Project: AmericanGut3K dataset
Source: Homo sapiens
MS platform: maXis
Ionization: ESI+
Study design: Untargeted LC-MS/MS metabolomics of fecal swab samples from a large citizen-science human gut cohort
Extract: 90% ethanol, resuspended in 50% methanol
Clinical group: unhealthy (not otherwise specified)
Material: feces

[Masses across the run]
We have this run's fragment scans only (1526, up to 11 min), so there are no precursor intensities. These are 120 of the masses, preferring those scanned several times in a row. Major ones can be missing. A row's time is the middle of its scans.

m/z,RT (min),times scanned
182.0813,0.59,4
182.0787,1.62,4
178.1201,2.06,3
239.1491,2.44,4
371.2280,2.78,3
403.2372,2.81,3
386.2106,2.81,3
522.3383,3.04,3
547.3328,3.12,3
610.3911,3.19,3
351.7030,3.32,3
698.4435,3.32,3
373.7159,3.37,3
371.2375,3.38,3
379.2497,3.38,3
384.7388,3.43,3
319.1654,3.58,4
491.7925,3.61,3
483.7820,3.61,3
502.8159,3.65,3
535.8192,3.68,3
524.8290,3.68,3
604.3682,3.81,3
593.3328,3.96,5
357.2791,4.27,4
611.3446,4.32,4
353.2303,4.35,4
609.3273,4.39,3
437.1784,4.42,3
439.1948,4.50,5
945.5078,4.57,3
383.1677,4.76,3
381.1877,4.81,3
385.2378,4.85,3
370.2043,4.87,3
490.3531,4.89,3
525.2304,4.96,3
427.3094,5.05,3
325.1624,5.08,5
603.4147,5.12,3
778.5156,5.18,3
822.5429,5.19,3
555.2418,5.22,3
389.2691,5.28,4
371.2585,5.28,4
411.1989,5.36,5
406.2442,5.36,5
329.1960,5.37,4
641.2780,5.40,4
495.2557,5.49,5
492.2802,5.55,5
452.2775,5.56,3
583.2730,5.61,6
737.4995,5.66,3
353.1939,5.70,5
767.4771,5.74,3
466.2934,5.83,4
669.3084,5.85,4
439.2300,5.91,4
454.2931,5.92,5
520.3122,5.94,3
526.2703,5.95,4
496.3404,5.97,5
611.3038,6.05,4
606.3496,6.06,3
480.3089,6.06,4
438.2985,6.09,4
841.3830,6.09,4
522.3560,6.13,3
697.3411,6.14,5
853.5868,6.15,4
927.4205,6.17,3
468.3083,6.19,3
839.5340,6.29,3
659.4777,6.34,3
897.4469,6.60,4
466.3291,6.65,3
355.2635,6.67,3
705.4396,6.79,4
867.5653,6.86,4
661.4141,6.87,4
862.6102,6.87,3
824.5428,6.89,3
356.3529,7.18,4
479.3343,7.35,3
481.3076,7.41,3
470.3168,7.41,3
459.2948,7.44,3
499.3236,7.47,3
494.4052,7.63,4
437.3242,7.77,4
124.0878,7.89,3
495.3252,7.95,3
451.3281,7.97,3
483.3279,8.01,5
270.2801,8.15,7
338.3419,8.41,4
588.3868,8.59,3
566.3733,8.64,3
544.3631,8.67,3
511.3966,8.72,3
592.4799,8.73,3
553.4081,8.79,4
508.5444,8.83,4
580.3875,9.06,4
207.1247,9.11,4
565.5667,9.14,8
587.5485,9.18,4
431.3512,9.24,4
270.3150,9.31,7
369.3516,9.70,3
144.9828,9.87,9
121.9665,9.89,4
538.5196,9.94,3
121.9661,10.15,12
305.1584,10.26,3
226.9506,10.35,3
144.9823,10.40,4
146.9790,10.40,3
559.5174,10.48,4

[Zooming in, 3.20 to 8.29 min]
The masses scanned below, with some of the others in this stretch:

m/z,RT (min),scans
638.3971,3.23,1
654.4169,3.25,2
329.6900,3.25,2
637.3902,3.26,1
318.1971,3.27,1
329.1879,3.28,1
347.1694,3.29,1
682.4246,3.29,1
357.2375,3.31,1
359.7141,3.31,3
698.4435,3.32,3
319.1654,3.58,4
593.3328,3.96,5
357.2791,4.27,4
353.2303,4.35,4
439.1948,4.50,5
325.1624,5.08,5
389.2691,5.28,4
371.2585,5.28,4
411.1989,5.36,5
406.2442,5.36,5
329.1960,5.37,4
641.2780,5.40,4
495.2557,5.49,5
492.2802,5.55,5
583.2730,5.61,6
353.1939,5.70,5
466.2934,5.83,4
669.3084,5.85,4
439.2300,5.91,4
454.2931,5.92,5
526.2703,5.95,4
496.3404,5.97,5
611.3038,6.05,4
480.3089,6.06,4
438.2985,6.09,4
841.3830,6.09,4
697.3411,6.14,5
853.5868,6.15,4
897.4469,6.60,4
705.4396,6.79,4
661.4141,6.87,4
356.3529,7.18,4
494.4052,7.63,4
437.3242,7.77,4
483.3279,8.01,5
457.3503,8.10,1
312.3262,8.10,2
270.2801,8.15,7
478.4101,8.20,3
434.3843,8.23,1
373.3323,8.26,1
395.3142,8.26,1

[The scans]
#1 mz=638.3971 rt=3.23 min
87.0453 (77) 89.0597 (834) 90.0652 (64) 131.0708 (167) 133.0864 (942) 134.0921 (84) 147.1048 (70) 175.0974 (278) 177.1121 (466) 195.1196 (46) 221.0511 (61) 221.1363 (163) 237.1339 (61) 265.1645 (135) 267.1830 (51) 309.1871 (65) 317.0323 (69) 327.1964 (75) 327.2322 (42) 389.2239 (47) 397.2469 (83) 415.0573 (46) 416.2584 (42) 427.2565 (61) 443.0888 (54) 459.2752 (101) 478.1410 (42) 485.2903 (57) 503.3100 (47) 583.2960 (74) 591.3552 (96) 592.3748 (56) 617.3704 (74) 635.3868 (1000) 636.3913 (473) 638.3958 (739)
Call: Ion C27H60NO15+, likely [M+NH4]+ of C27H56O15; structure open. Estimated probability 0.86.
Ranked candidates for C27H56O15 [M+NH4]+:
OCCOCCOCCOCCOCCOCCOCCOCCOCCOCCOCCOCCOCCOCO (in silico), p=0.06
OCCOCCOCCOCCOCCOCCOCCOCCOCCOCCOCCOCCOCC(O)CO (in silico), p=0.05
other, p=0.89
Fragment ions:
327.2322 C22H31O2+
327.1964 C21H27O3+
309.1871 C21H25O2+
265.1645 C12H25O6+
237.1339 C10H21O6+
177.1121 C8H17O4+
175.0974 C8H15O4+
131.0708 C6H11O3+
89.0597 C4H9O2+
87.0453 C4H7O2+

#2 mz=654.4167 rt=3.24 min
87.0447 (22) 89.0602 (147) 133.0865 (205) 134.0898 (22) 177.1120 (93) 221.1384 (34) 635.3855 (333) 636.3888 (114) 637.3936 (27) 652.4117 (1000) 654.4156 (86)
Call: Tentatively HO-PEG14-OH, OCCOCCOCCOCCOCCOCCOCCOCCOCCOCCOCCOCCOCCOCCO (C28H58O15, [M+NH4]+). The selected precursor is its M+2 isotope peak. Estimated probability 0.69.

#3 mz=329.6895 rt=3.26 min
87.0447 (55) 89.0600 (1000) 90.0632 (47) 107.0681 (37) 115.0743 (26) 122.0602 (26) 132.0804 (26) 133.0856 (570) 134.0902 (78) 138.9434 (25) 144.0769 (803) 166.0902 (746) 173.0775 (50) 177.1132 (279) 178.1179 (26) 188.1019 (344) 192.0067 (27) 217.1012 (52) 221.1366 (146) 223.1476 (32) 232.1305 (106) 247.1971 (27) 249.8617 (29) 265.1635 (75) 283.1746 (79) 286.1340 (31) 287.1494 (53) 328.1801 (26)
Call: Small ions: 89.0600 C4H9O2+, 87.0447 C4H7O2+. Often a marker: 89.0600 (polyethylene glycol unit); isomers are possible. No confident formula. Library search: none.

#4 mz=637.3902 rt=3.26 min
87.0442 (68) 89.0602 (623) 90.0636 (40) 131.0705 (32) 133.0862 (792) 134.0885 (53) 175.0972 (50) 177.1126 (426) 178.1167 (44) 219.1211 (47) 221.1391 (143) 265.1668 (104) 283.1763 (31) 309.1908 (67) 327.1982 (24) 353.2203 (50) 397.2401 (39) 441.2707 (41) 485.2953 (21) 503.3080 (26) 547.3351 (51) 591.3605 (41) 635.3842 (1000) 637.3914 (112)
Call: Tentatively HO-PEG14-OH, OCCOCCOCCOCCOCCOCCOCCOCCOCCOCCOCCOCCOCCOCCO (C28H58O15, [M+H]+). The selected precursor is its M+2 isotope peak. Estimated probability 0.50.

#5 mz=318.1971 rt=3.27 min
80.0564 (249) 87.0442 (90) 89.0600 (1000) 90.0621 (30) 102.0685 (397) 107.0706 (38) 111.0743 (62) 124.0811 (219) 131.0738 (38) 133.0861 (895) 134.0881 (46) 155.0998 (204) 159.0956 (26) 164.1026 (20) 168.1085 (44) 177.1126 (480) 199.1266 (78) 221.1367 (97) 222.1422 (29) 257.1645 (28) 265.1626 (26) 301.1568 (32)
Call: Small ions: 89.0600 C4H9O2+, 87.0442 C4H7O2+. Often a marker: 89.0600 (polyethylene glycol unit); isomers are possible. No confident formula. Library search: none.

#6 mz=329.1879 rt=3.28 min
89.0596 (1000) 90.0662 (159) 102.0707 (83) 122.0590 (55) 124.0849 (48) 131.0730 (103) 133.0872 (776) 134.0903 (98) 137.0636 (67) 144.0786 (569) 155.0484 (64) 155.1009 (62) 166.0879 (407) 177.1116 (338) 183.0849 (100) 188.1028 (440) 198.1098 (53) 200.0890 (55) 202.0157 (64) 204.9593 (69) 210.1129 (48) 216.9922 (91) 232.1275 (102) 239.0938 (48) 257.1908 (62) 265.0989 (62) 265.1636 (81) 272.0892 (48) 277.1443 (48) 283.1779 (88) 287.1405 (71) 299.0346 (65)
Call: [M+H]+ of C19H24N2O3, probably labetalol, CC(CCc1ccccc1)NCC(O)c1ccc(O)c(C(N)=O)c1. A better scan would help confirm this. Estimated probability 0.75.
Ranked candidates for C19H24N2O3 [M+H]+:
labetalol, CC(CCc1ccccc1)NCC(O)c1ccc(O)c(C(N)=O)c1, p=0.75
other, p=0.25
Fragment ions:
287.1405 C16H19N2O3+ (C3H6 lost)
257.1908 C18H25O+ (CN2O2 lost)
210.1129 C11H16NO3+
131.0730 C9H9N+•

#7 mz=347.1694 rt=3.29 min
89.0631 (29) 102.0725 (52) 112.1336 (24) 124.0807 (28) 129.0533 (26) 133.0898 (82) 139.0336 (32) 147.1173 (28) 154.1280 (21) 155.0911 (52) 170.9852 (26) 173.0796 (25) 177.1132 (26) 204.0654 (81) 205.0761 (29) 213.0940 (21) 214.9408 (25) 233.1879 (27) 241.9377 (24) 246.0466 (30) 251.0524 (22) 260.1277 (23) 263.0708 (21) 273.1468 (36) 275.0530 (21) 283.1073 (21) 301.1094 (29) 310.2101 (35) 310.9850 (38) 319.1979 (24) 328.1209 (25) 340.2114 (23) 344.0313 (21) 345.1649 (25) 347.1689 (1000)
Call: Best ion formula, uncertain: C16H27O8+. A better scan would help confirm this.

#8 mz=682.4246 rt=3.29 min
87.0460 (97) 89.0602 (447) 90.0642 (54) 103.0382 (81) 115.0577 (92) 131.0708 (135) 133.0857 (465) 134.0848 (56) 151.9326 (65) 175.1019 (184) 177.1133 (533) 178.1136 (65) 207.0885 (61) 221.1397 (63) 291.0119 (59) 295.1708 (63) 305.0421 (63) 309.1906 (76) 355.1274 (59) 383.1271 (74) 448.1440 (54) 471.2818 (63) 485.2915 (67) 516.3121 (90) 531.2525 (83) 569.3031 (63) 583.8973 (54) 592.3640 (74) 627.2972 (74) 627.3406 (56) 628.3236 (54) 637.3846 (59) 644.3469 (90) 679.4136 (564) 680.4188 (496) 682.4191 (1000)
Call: Ion C29H64NO16+, likely [M+NH4]+ of C29H60O16; structure open.

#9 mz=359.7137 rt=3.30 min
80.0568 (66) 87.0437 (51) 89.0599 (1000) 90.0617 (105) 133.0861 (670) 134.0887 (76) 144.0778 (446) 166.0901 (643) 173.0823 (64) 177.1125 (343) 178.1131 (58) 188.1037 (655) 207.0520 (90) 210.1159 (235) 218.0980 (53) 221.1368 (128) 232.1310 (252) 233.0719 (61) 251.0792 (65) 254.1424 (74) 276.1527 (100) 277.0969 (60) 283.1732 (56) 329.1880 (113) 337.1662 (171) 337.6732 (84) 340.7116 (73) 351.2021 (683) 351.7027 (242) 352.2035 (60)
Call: Small ions: 89.0599 C4H9O2+, 87.0437 C4H7O2+. Often a marker: 89.0599 (polyethylene glycol unit); isomers are possible. No confident formula. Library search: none.

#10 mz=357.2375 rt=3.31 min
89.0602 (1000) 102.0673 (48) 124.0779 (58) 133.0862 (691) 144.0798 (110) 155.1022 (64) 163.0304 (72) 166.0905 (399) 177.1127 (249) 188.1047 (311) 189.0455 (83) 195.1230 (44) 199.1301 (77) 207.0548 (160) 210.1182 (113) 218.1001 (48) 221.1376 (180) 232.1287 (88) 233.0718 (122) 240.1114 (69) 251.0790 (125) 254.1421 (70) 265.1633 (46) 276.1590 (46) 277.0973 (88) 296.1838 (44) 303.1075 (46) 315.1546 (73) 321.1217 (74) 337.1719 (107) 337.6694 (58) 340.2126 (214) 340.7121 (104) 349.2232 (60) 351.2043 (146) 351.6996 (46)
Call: Neutral losses: NH3 to 340.2126. Small ions: 89.0602 C4H9O2+. Often a marker: 89.0602 (polyethylene glycol unit); isomers are possible. No confident formula. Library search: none.

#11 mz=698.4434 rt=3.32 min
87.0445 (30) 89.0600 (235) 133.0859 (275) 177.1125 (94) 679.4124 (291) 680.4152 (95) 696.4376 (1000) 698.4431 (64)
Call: Small ions: 89.0600 C4H9O2+. Often a marker: 89.0600 (polyethylene glycol unit); isomers are possible. Ranked ion formulas (unconfirmed): C37H64NO11+ 0.16. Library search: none.

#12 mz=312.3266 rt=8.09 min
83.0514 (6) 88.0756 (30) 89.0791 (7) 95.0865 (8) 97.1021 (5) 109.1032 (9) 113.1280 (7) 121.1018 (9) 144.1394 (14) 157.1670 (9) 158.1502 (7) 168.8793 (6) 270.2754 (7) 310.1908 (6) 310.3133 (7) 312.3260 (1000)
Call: Best ion formula, uncertain: C20H42NO+.

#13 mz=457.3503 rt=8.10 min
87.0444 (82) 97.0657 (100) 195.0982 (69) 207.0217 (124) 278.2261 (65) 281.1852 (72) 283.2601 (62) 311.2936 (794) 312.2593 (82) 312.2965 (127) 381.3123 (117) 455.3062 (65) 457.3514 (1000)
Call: Best ion formula, uncertain: C26H49O6+. A better scan would help confirm this. Estimated probability 0.82.
Fragment ions:
457.3514 C26H49O6+ (precursor)
311.2936 C20H39O2+
97.0657 C6H9O+
87.0444 C4H7O2+

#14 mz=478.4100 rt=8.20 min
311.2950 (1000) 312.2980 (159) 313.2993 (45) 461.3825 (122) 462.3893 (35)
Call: Composition C26H56NO6+; not identified further. Some main peaks are unassigned, so the spectrum may be mixed.

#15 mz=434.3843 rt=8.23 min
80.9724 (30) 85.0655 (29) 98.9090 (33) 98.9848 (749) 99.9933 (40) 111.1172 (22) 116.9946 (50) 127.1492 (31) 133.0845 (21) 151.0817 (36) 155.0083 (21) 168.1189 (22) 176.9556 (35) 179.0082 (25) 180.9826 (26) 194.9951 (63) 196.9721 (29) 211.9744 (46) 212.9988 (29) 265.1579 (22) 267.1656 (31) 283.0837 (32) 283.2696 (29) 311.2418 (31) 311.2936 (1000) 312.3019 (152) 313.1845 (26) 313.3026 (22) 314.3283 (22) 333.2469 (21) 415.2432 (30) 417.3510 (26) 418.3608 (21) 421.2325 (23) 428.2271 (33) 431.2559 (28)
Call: Composition C24H52NO5+; not identified further. Some main peaks are unassigned, so the spectrum may be mixed.

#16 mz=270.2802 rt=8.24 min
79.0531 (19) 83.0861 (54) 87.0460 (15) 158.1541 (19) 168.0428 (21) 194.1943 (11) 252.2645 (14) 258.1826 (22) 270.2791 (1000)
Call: Composition C17H36NO+; not identified further. A better scan would help confirm this.

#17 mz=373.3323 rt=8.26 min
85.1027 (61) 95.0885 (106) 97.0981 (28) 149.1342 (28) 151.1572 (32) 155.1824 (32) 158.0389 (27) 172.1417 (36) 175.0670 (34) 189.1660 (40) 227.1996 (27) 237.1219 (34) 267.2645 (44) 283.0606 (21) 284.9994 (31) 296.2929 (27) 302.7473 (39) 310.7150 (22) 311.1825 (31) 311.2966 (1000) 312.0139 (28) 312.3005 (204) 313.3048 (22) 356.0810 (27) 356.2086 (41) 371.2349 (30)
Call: Ion C22H45O4+, likely [M+H]+ of C22H44O4; structure open. A better scan would help confirm this. Estimated probability 0.78.
Ranked candidates for C22H44O4 [M+H]+:
2-(2-hydroxyethoxy)ethyl octadecanoate, CCCCCCCCCCCCCCCCCC(=O)OCCOCCO, p=0.37
2-(2-hydroxyethoxy)ethyl 16-methylheptadecanoate, CC(C)CCCCCCCCCCCCCCC(=O)OCCOCCO, p=0.12
2-(2-hydroxyethoxy)ethyl 2-octyldecanoate, CCCCCCCCC(CCCCCCCC)C(=O)OCCOCCO, p=0.03
other, p=0.48
Fragment ions:
311.2966 C20H39O2+ (C2H6O2 lost)

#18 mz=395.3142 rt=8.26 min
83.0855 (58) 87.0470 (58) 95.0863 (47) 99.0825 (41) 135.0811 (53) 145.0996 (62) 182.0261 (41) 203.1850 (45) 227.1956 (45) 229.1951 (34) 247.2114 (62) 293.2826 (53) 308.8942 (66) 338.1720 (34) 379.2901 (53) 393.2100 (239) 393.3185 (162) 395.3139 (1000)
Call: Elutes with scan 17, and together they fit one molecule, C22H44O4, as [M+H]+ there and [M+Na]+ here. Going by this scan only: Best ion formula, uncertain: C24H43O4+. A better scan would help confirm this.

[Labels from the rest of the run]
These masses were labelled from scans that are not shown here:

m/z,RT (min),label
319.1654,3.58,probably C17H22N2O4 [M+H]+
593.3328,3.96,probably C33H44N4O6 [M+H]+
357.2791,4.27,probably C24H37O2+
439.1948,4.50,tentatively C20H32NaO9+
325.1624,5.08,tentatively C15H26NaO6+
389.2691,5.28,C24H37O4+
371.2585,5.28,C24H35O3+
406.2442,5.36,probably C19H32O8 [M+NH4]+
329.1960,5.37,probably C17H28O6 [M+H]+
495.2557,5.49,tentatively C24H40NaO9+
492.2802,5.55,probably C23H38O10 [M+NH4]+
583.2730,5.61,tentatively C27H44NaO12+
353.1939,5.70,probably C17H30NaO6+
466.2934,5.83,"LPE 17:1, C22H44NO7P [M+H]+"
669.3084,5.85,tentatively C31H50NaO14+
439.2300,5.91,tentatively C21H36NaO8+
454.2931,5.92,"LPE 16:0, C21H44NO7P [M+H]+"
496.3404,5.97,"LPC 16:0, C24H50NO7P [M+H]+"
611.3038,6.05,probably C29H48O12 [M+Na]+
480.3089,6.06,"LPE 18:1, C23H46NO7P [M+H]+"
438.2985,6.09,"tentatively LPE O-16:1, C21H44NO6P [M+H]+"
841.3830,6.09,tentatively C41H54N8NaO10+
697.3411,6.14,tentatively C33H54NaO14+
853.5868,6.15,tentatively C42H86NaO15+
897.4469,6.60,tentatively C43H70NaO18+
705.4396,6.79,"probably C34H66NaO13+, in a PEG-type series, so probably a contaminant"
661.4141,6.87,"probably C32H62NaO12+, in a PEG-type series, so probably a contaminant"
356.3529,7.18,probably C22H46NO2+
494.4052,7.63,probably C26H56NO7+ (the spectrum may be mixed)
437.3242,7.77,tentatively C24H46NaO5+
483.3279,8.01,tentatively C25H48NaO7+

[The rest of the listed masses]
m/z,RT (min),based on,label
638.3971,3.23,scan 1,probably C27H56O15 [M+NH4]+
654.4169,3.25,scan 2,perhaps an isotope peak of C28H62NO15+
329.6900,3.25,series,"likely an ethoxylated polymer, in a series with steps of C2H4O"
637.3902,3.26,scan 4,perhaps an isotope peak of C28H59O15+
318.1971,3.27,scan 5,unknown
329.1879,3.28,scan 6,"likely labetalol, C19H24N2O3 [M+H]+"
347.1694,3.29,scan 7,tentatively C16H27O8+
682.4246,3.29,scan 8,probably C29H60O16 [M+NH4]+
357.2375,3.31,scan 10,unknown
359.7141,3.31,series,"likely an ethoxylated polymer, in a series with steps of C2H4O"
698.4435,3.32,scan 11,unknown
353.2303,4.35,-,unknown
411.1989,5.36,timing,probably [M+Na]+ of the molecule that gives 406.2442 (C19H32O8)
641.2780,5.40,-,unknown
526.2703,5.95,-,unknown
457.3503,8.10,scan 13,tentatively C26H49O6+
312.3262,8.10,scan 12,tentatively C20H42NO+
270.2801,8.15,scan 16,probably C17H36NO+
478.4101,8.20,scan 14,probably C26H56NO6+ (the spectrum may be mixed)
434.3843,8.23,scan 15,probably C24H52NO5+ (the spectrum may be mixed)
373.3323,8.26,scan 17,probably C22H44O4 [M+H]+
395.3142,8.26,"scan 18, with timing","tentatively C24H43O4+, though it may just be [M+Na]+ of the molecule that gives 373.3323 (C22H44O4)"

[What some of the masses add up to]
- At 5.36 min, 2 masses probably come from one molecule, C19H32O8: 406.2442 [M+NH4]+ and 411.1989 [M+Na]+.